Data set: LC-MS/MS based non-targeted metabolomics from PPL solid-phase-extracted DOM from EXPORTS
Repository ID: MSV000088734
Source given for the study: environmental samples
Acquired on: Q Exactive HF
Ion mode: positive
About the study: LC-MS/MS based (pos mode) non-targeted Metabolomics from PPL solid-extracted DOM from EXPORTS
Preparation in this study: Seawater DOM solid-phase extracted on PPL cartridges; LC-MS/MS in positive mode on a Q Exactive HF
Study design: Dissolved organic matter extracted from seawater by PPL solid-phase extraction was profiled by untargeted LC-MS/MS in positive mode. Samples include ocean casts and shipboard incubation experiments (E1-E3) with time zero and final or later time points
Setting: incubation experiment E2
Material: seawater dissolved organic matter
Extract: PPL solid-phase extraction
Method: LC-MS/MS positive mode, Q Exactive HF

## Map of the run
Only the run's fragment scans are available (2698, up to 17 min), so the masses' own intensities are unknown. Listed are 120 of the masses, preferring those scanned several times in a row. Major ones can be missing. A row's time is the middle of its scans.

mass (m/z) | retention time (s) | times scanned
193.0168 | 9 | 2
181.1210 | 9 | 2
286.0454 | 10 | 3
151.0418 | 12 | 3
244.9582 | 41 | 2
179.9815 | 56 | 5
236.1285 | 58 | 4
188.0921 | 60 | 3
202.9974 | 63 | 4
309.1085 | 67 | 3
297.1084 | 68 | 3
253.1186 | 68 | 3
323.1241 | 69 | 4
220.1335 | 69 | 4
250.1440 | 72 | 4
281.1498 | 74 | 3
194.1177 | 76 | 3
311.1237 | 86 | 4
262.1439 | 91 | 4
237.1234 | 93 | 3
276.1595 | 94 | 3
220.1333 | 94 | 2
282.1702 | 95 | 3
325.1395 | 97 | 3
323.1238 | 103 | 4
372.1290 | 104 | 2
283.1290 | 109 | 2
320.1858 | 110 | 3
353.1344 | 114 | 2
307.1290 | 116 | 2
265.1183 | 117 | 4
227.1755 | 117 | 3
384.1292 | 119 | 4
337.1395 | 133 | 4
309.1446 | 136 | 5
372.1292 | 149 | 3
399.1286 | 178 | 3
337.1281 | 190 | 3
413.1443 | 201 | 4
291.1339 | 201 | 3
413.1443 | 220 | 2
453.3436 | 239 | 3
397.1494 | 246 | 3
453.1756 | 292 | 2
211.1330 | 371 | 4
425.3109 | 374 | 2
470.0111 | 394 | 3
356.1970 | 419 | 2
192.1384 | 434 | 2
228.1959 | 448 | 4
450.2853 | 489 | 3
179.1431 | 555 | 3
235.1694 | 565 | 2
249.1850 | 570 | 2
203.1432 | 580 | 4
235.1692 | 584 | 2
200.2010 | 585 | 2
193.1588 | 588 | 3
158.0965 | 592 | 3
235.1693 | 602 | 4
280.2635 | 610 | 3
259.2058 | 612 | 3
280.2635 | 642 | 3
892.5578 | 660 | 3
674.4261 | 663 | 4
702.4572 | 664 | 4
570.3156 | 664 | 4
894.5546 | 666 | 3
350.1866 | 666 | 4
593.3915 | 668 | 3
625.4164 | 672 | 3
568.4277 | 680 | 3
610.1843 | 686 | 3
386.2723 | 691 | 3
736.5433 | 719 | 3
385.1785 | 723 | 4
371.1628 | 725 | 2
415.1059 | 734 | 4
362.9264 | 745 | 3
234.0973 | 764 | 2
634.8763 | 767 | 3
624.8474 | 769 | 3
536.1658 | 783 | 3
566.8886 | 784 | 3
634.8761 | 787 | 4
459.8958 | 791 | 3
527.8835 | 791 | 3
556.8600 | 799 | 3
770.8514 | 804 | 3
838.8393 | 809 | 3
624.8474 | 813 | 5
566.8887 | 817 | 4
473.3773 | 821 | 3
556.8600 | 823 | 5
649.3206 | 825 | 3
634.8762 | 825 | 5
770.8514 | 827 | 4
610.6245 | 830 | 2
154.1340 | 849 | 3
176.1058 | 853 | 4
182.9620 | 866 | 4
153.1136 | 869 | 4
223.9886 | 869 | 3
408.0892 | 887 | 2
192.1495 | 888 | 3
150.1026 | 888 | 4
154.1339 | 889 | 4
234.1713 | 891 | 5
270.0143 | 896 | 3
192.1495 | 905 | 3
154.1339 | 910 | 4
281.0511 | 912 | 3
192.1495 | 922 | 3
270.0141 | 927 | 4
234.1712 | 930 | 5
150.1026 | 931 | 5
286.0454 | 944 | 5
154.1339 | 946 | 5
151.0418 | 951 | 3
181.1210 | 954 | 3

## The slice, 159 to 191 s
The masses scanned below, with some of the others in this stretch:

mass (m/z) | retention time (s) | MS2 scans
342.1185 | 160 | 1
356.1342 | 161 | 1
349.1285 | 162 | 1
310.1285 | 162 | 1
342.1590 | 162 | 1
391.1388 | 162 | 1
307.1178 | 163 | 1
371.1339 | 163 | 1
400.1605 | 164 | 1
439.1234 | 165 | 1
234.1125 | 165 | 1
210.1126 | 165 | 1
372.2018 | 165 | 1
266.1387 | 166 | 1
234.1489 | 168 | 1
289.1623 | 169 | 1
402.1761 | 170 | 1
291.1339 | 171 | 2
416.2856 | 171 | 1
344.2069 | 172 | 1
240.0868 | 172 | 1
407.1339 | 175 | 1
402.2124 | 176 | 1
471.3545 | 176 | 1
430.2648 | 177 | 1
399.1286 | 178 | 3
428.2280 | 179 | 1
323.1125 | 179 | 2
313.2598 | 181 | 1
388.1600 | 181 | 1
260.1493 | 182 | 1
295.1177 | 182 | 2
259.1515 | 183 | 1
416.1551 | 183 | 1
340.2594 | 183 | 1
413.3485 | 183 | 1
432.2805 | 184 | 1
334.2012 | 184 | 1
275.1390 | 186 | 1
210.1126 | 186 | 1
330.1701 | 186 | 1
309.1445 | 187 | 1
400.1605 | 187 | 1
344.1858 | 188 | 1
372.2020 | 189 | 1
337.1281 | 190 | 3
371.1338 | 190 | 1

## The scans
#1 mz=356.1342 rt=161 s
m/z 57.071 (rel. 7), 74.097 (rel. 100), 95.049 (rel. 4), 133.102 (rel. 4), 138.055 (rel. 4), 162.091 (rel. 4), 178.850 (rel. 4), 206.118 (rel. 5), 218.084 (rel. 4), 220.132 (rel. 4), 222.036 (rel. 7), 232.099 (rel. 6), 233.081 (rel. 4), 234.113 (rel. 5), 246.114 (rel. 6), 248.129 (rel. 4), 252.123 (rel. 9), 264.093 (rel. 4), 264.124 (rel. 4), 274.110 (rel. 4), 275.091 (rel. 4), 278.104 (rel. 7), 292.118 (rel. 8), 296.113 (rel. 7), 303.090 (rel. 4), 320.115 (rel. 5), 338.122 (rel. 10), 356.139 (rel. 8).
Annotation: Composition C16H22NO8+; not identified further. Confidence 0.94.
Peaks:
m/z 57.071 C4H9+
m/z 74.097 C4H12N+
m/z 162.091 C10H12NO+ (loss of C6H10O7)
m/z 206.118 C12H16NO2+ (loss of C4H6O6)
m/z 234.113 C13H16NO3+ (loss of C3H6O5)
m/z 252.123 C13H18NO4+ (loss of C3H4O4)
m/z 264.124 C14H18NO4+ (loss of C2H4O4)
m/z 320.115 C16H18NO6+ (loss of 2 H2O)
m/z 356.139 precursor

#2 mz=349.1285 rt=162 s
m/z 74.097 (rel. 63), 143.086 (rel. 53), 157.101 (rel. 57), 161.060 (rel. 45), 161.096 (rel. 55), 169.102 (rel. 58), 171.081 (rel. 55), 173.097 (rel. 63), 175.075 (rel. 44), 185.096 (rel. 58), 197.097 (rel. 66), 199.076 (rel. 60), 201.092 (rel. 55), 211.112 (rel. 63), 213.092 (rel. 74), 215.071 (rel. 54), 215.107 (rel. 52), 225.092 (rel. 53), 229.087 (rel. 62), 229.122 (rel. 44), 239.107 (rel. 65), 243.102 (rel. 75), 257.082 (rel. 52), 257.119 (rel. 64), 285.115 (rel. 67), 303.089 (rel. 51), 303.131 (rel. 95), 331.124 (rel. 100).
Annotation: C18H21O7+; most likely C18H20O7 as [M+H]+. No structure assigned. Confidence 0.87.
Peaks:
m/z 143.086 C11H11+
m/z 157.101 C12H13+ (loss of C6H8O7)
m/z 161.060 C10H9O2+ (loss of C8H12O5)
m/z 161.096 C11H13O+ (loss of C7H8O6)
m/z 169.102 C13H13+ (loss of C5H8O7)
m/z 171.081 C12H11O+ (loss of C6H10O6)
m/z 173.097 C12H13O+ (loss of C6H8O6)
m/z 175.075 C11H11O2+ (loss of C7H10O5)
m/z 185.096 C13H13O+ (loss of C5H8O6)
m/z 197.097 C14H13O+ (loss of C4H8O6)
m/z 199.076 C13H11O2+ (loss of C5H10O5)
m/z 201.092 C13H13O2+ (loss of C5H8O5)
m/z 211.112 C15H15O+ (loss of C3H6O6)
m/z 213.092 C14H13O2+ (loss of C4H8O5)
m/z 215.071 C13H11O3+ (loss of C5H10O4)
m/z 215.107 C14H15O2+ (loss of C4H6O5)
m/z 225.092 C15H13O2+ (loss of C3H8O5)
m/z 229.087 C14H13O3+ (loss of C4H8O4)
m/z 229.122 C15H17O2+ (loss of C3H4O5)
m/z 239.107 C16H15O2+ (loss of C2H6O5)
m/z 243.102 C15H15O3+ (loss of C3H6O4)
m/z 257.082 C15H13O4+ (loss of C3H8O3)

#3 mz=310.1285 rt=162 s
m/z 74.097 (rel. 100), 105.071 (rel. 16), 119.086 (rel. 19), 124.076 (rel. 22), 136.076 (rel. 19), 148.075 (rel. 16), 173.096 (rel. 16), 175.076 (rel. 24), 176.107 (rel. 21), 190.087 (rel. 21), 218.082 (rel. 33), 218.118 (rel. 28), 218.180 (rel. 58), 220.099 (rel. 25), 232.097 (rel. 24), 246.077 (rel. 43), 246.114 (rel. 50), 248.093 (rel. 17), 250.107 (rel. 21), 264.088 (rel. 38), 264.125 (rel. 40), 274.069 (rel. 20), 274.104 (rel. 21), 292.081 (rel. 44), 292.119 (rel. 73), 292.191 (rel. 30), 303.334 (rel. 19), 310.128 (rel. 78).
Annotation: C15H20NO6+; most likely C15H19NO6 as [M+H]+. No structure assigned. Confidence 0.84.
Peaks:
m/z 74.097 C4H12N+
m/z 105.071 C8H9+
m/z 119.086 C9H11+ (loss of C6H9NO6)
m/z 124.076 C7H10NO+ (loss of C8H10O5)
m/z 136.076 C8H10NO+ (loss of C7H10O5)
m/z 173.096 C12H13O+ (loss of C3H7NO5)
m/z 175.076 C11H11O2+ (loss of C4H9NO4)
m/z 176.107 C11H14NO+ (loss of C4H6O5)
m/z 190.087 C11H12NO2+ (loss of C4H8O4)
m/z 218.082 C12H12NO3+ (loss of C3H8O3)
m/z 218.118 C13H16NO2+ (loss of C2H4O4)
m/z 232.097 C13H14NO3+ (loss of C2H6O3)
m/z 246.077 C13H12NO4+
m/z 246.114 C14H16NO3+ (loss of CH2O2 + H2O)
m/z 248.093 C13H14NO4+ (loss of C2H6O2)
m/z 264.088 C13H14NO5+ (loss of C2H6O)
m/z 264.125 C14H18NO4+ (loss of CH2O2)
m/z 292.119 C15H18NO5+ (loss of H2O)
m/z 310.128 precursor

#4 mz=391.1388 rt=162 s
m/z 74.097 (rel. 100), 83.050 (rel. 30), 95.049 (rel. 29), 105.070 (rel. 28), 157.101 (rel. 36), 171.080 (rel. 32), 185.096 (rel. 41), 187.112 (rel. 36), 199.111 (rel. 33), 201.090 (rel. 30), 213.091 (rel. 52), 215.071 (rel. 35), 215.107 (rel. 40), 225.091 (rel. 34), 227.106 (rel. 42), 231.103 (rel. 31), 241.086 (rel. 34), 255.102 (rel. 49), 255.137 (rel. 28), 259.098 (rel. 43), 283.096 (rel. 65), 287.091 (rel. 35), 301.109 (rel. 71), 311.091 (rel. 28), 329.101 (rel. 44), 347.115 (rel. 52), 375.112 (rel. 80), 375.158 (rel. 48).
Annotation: C20H23O8+; most likely C20H22O8 as [M+H]+. No structure assigned.

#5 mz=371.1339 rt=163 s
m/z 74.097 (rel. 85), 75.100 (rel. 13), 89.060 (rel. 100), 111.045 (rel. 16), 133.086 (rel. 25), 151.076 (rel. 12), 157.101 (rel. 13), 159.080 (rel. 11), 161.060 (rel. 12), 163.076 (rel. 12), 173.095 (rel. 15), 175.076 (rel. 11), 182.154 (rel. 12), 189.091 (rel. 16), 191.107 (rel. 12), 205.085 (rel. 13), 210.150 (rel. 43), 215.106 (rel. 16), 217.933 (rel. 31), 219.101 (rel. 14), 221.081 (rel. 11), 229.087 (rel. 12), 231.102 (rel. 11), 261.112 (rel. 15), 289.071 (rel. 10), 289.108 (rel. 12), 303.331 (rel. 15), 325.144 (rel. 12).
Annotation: Tentative composition C17H23O9+. Confidence 0.83.
Peaks:
m/z 89.060 C4H9O2+
m/z 111.045 C6H7O2+
m/z 133.086 C6H13O3+
m/z 151.076 C9H11O2+
m/z 157.101 C12H13+
m/z 159.080 C11H11O+
m/z 161.060 C10H9O2+
m/z 163.076 C10H11O2+
m/z 175.076 C11H11O2+ (loss of C6H12O7)
m/z 189.091 C12H13O2+ (loss of C5H10O7)
m/z 191.107 C12H15O2+ (loss of C5H8O7)
m/z 221.081 C12H13O4+ (loss of C5H10O5)
m/z 229.087 C14H13O3+
m/z 231.102 C14H15O3+ (loss of C3H8O6)
m/z 261.112 C15H17O4+ (loss of C2H6O5)
m/z 289.071 C15H13O6+
m/z 289.108 C16H17O5+

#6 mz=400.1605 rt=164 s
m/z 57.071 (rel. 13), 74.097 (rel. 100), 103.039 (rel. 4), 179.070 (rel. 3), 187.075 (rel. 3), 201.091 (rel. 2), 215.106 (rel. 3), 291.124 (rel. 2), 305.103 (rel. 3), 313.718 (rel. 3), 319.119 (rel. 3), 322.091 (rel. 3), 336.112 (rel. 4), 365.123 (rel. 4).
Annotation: Tentative composition C18H26NO9+. Confidence 0.73.
Peaks:
m/z 57.071 C4H9+
m/z 74.097 C4H12N+
m/z 103.039 C4H7O3+

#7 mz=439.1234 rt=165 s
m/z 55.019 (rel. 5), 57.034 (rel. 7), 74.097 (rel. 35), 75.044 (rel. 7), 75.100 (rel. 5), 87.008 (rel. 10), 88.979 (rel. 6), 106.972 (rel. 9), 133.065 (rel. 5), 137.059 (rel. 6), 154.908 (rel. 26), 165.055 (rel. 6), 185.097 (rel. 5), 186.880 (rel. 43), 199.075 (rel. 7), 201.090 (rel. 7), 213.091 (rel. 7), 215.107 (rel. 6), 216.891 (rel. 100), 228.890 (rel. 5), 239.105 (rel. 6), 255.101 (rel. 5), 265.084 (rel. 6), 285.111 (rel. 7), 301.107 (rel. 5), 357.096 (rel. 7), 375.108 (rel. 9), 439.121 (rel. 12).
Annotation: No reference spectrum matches. Formula: undetermined. By mass alone: 87.008 C3H3O3+, 75.044 C3H7O2+, 74.097 C4H12N+.

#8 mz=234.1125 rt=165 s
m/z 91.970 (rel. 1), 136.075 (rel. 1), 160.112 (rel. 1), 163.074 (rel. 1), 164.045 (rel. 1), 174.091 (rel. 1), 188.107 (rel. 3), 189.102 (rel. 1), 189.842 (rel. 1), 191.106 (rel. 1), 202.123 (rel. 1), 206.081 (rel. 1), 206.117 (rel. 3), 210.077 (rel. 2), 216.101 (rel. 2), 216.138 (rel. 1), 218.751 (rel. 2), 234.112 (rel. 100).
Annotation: Composition C13H16NO3+; not identified further. This scan alone may not settle the call.

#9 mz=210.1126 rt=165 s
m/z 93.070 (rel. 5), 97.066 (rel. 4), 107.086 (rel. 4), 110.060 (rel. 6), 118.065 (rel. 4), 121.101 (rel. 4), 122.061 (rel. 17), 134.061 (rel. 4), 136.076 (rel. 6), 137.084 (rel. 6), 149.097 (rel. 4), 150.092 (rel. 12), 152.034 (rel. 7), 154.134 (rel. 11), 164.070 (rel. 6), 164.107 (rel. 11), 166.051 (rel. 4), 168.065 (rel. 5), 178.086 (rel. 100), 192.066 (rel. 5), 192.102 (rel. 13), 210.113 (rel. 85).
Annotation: C11H16NO3+; most likely C11H15NO3 as [M+H]+. No structure assigned. Confidence 0.86.
Peaks:
m/z 93.070 C7H9+ (loss of C4H7NO3)
m/z 110.060 C6H8NO+ (loss of C5H8O2)
m/z 118.065 C8H8N+ (loss of C3H8O3)
m/z 121.101 C9H13+ (loss of C2H3NO3)
m/z 122.061 C7H8NO+ (loss of C4H8O2)
m/z 134.061 C8H8NO+ (loss of C3H8O2)
m/z 136.076 C8H10NO+ (loss of C3H6O2)
m/z 149.097 C10H13O+ (loss of CH3NO2)
m/z 150.092 C9H12NO+ (loss of C2H4O2)
m/z 152.034 C7H6NO3+ (loss of C4H10)
m/z 164.070 C9H10NO2+ (loss of C2H6O)
m/z 164.107 C10H14NO+ (loss of CH2O2)
m/z 178.086 C10H12NO2+ (loss of CH4O)
m/z 192.102 C11H14NO2+ (loss of H2O)
m/z 210.113 precursor

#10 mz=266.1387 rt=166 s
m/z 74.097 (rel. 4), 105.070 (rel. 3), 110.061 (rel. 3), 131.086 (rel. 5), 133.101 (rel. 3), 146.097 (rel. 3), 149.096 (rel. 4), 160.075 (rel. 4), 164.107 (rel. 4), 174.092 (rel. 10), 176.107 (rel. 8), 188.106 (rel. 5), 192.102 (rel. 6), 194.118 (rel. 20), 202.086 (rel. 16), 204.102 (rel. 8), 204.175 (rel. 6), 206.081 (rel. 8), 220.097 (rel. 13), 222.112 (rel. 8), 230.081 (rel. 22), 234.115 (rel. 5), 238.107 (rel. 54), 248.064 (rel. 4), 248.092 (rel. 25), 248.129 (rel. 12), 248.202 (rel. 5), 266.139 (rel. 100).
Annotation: Composition C14H20NO4+; not identified further. Confidence 0.99.
Peaks:
m/z 74.097 C4H12N+ (loss of C10H8O4)
m/z 105.070 C8H9+ (loss of C6H11NO4)
m/z 110.061 C6H8NO+ (loss of C8H12O3)
m/z 131.086 C10H11+ (loss of C4H9NO4)
m/z 133.101 C10H13+ (loss of C4H7NO4)
m/z 146.097 C10H12N+ (loss of C4H8O4)
m/z 149.096 C10H13O+ (loss of C4H7NO3)
m/z 160.075 C10H10NO+ (loss of C4H10O3)
m/z 164.107 C10H14NO+ (loss of C4H6O3)
m/z 174.092 C11H12NO+ (loss of C3H8O3)
m/z 176.107 C11H14NO+ (loss of C3H6O3)
m/z 192.102 C11H14NO2+ (loss of C3H6O2)
m/z 194.118 C11H16NO2+ (loss of C3H4O2)
m/z 202.086 C12H12NO2+
m/z 204.102 C12H14NO2+ (loss of C2H6O2)
m/z 206.081 C11H12NO3+ (loss of C3H8O)
m/z 220.097 C12H14NO3+ (loss of C2H6O)
m/z 238.107 C12H16NO4+ (loss of C2H4)
m/z 248.129 C14H18NO3+ (loss of H2O)
m/z 266.139 precursor

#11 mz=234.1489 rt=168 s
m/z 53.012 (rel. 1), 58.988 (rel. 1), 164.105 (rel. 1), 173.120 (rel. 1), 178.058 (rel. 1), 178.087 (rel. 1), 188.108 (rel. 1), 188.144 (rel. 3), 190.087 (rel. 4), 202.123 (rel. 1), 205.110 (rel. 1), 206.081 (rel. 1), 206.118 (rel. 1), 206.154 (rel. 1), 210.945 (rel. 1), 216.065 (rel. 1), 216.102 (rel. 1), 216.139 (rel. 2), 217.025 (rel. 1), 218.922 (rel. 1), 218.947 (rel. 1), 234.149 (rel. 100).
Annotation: Composition C14H20NO2+; not identified further. Confidence 0.99.
Peaks:
m/z 173.120 C12H15N+•
m/z 178.087 C10H12NO2+ (loss of C4H8)
m/z 188.108 C12H14NO+ (loss of C2H6O)
m/z 188.144 C13H18N+ (loss of CH2O2)
m/z 190.087 C11H12NO2+ (loss of C3H8)
m/z 202.123 C13H16NO+ (loss of CH4O)
m/z 205.110 C12H15NO2+•
m/z 206.118 C12H16NO2+ (loss of C2H4)
m/z 206.154 C13H20NO+ (loss of CO)
m/z 216.139 C14H18NO+ (loss of H2O)
m/z 234.149 precursor

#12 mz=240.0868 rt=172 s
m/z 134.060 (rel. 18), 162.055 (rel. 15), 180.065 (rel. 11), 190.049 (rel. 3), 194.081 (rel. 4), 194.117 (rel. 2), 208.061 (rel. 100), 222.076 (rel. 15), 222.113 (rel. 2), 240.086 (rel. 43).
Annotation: C11H14NO5+; most likely C11H13NO5 as [M+H]+. No structure assigned. Confidence 0.97.
Peaks:
m/z 134.060 C8H8NO+ (loss of C3H6O4)
m/z 162.055 C9H8NO2+ (loss of C2H6O3)
m/z 180.065 C9H10NO3+ (loss of C2H4O2)
m/z 208.061 C10H10NO4+ (loss of CH4O)
m/z 222.076 C11H12NO4+ (loss of H2O)
m/z 240.086 precursor

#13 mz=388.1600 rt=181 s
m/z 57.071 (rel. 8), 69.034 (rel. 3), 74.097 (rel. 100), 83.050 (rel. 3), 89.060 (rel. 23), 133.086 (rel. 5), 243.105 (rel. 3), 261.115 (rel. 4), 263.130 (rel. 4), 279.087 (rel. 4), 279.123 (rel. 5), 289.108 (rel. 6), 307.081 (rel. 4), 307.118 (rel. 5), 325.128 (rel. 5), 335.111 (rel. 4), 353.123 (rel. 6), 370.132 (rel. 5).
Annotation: Composition C17H26NO9+; not identified further. Confidence 0.95.
Peaks:
m/z 57.071 C4H9+
m/z 89.060 C4H9O2+
m/z 133.086 C6H13O3+
m/z 279.123 C15H19O5+ (loss of C2H7NO4)
m/z 289.108 C16H17O5+
m/z 307.118 C16H19O6+
m/z 353.123 C17H21O8+ (loss of H2O + NH3)

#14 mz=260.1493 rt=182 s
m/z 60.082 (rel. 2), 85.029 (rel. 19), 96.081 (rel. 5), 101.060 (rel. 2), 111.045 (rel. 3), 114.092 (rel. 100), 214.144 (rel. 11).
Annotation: C12H22NO5+; most likely C12H21NO5 as [M+H]+. No structure assigned. Confidence 0.96.
Structure candidates for C12H21NO5 [M+H]+, most likely first:
6-(5-carboxypentylamino)-6-oxohexanoic acid, O=C(O)CCCCCNC(=O)CCCCC(=O)O, p=0.46
6-(6-aminohexanoyloxy)-6-oxohexanoic acid, NCCCCCC(=O)OC(=O)CCCCC(=O)O, p=0.07
not listed, p=0.47
Peaks:
m/z 85.029 C4H5O2+ (loss of C8H17NO3)
m/z 96.081 C6H10N+ (loss of C6H12O5)
m/z 114.092 C6H12NO+ (loss of C6H10O4)
m/z 214.144 C11H20NO3+ (loss of CH2O2)

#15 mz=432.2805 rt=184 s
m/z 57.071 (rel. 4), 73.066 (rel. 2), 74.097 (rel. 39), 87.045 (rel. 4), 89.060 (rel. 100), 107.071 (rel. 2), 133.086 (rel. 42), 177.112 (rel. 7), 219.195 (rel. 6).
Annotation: Composition C18H42NO10+; not identified further. Confidence 1.00.
Peaks:
m/z 89.060 C4H9O2+
m/z 133.086 C6H13O3+
m/z 177.112 C8H17O4+

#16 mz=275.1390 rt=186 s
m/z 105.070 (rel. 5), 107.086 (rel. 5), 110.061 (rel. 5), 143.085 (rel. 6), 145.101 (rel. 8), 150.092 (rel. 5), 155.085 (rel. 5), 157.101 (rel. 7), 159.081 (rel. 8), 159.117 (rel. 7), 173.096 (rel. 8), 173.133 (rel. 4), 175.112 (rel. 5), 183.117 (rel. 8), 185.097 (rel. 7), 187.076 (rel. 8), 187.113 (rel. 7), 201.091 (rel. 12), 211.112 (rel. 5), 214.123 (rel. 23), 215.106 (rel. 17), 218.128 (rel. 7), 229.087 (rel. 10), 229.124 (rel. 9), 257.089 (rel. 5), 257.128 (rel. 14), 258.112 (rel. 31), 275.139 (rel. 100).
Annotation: Composition C15H19N2O3+; not identified further. Confidence 0.97.
Peaks:
m/z 105.070 C8H9+ (loss of C7H10N2O3)
m/z 107.086 C8H11+ (loss of C7H8N2O3)
m/z 110.061 C6H8NO+ (loss of C9H11NO2)
m/z 143.085 C11H11+ (loss of C4H8N2O3)
m/z 145.101 C11H13+ (loss of C4H6N2O3)
m/z 150.092 C9H12NO+ (loss of C6H7NO2)
m/z 155.085 C12H11+ (loss of C3H8N2O3)
m/z 157.101 C12H13+ (loss of C3H6N2O3)
m/z 159.081 C11H11O+ (loss of C4H8N2O2)
m/z 159.117 C12H15+ (loss of C3H4N2O3)
m/z 173.096 C12H13O+ (loss of C3H6N2O2)
m/z 173.133 C13H17+ (loss of C2H2N2O3)
m/z 175.112 C12H15O+ (loss of C3H4N2O2)
m/z 183.117 C14H15+ (loss of CH4N2O3)
m/z 185.097 C13H13O+ (loss of C2H6N2O2)
m/z 187.076 C12H11O2+ (loss of C3H8N2O)
m/z 187.113 C13H15O+ (loss of C2H4N2O2)
m/z 201.091 C13H13O2+ (loss of C2H6N2O)
m/z 214.123 C14H16NO+ (loss of CH3NO2)
m/z 229.087 C14H13O3+ (loss of CH6N2)
m/z 258.112 C15H16NO3+ (loss of NH3)
m/z 275.139 precursor

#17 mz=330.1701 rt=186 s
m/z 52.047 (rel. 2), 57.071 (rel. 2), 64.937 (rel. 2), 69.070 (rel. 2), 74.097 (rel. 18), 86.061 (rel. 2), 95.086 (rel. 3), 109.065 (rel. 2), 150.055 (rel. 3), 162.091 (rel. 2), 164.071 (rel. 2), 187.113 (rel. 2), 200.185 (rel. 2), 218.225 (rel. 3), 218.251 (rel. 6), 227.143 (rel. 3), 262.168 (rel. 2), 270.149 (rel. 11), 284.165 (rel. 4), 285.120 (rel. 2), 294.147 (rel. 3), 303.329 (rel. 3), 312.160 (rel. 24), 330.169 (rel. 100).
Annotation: Composition C19H24NO4+; not identified further. Confidence 1.00.
Peaks:
m/z 57.071 C4H9+
m/z 69.070 C5H9+
m/z 74.097 C4H12N+
m/z 86.061 C4H8NO+
m/z 95.086 C7H11+
m/z 109.065 C7H9O+
m/z 150.055 C8H8NO2+ (loss of C11H16O2)
m/z 164.071 C9H10NO2+ (loss of C10H14O2)
m/z 187.113 C13H15O+ (loss of C6H9NO3)
m/z 227.143 C16H19O+ (loss of C3H5NO3)
m/z 270.149 C17H20NO2+ (loss of C2H4O2)
m/z 284.165 C18H22NO2+ (loss of CH2O2)
m/z 312.160 C19H22NO3+ (loss of H2O)
m/z 330.169 precursor

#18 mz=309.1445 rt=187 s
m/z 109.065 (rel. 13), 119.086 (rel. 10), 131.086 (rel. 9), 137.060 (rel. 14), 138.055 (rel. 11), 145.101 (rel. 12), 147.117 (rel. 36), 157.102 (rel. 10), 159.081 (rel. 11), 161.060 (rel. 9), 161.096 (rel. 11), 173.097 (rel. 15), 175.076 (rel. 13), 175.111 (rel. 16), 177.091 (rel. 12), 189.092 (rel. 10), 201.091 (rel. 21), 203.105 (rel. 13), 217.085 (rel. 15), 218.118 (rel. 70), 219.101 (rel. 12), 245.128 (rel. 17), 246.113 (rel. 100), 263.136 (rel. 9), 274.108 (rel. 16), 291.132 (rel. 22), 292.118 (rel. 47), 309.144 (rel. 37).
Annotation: Composition C15H21N2O5+; not identified further. Confidence 0.99.
Peaks:
m/z 109.065 C7H9O+
m/z 119.086 C9H11+ (loss of C6H10N2O5)
m/z 131.086 C10H11+ (loss of C5H10N2O5)
m/z 137.060 C8H9O2+ (loss of C7H12N2O3)
m/z 138.055 C7H8NO2+ (loss of C8H13NO3)
m/z 145.101 C11H13+ (loss of C4H8N2O5)
m/z 147.117 C11H15+ (loss of C4H6N2O5)
m/z 157.102 C12H13+ (loss of C3H8N2O5)
m/z 159.081 C11H11O+ (loss of C4H10N2O4)
m/z 161.060 C10H9O2+ (loss of C5H12N2O3)
m/z 161.096 C11H13O+ (loss of C4H8N2O4)
m/z 173.097 C12H13O+ (loss of C3H8N2O4)
m/z 175.076 C11H11O2+ (loss of C4H10N2O3)
m/z 175.111 C12H15O+ (loss of C3H6N2O4)
m/z 177.091 C11H13O2+ (loss of C4H8N2O3)
m/z 189.092 C12H13O2+ (loss of C3H8N2O3)
m/z 218.118 C13H16NO2+ (loss of C2H5NO3)
m/z 246.113 C14H16NO3+ (loss of CH5NO2)
m/z 274.108 C15H16NO4+ (loss of H2O + NH3)
m/z 309.144 precursor

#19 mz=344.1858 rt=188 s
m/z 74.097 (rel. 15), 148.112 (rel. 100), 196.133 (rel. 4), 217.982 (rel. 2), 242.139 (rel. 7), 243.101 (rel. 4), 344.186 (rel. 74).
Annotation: Composition C20H26NO4+; not identified further. Confidence 1.00.
Peaks:
m/z 74.097 C4H12N+
m/z 148.112 C10H14N+ (loss of C10H12O4)
m/z 242.139 C12H20NO4+ (loss of C8H6)
m/z 344.186 precursor

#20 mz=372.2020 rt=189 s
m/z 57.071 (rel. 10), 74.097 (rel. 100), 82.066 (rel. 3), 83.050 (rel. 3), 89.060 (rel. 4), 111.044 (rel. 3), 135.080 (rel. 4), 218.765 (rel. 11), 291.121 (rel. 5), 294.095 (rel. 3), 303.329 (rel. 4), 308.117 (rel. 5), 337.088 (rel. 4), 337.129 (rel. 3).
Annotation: Composition C18H30NO7+; not identified further. Another ion of the same compound would help confirm this. Confidence 0.94.
Peaks:
m/z 57.071 C4H9+
m/z 74.097 C4H12N+
m/z 135.080 C9H11O+

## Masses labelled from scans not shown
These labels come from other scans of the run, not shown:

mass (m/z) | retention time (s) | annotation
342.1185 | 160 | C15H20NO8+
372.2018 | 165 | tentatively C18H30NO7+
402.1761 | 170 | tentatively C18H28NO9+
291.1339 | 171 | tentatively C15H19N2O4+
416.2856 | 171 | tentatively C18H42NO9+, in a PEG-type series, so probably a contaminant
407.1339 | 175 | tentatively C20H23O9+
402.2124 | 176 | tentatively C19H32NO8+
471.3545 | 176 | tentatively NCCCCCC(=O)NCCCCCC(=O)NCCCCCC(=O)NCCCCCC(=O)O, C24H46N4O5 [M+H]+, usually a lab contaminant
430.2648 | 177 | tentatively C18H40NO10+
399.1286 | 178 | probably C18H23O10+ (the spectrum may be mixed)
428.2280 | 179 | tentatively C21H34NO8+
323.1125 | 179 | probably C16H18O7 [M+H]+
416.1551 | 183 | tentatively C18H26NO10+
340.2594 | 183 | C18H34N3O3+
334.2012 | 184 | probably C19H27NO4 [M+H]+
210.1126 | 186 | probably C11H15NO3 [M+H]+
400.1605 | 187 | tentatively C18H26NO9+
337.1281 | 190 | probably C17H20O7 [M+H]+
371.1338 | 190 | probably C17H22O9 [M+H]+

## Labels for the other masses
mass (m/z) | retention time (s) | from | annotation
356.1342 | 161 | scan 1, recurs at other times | C16H22NO8+ (perhaps background, or a peak's tail)
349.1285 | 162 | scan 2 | probably C18H20O7 [M+H]+
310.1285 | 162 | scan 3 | probably C15H19NO6 [M+H]+
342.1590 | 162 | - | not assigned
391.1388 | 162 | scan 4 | probably C20H22O8 [M+H]+
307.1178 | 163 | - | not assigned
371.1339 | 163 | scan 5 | tentatively C17H23O9+
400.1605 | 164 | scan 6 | tentatively C18H26NO9+
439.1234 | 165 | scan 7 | not assigned
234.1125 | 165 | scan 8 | probably C13H16NO3+
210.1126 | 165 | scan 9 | probably C11H15NO3 [M+H]+
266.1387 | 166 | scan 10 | C14H20NO4+
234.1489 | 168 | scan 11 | C14H20NO2+
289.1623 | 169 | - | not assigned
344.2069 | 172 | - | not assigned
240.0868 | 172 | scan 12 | probably C11H13NO5 [M+H]+
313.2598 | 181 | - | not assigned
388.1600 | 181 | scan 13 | C17H26NO9+
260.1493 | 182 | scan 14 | probably C12H21NO5 [M+H]+
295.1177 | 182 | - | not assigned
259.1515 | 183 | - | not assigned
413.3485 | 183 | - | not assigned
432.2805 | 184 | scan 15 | C18H42NO10+
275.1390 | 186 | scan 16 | C15H19N2O3+
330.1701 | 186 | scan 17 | C19H24NO4+
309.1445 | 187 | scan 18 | C15H21N2O5+
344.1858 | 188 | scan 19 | C20H26NO4+
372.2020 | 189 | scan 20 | probably C18H30NO7+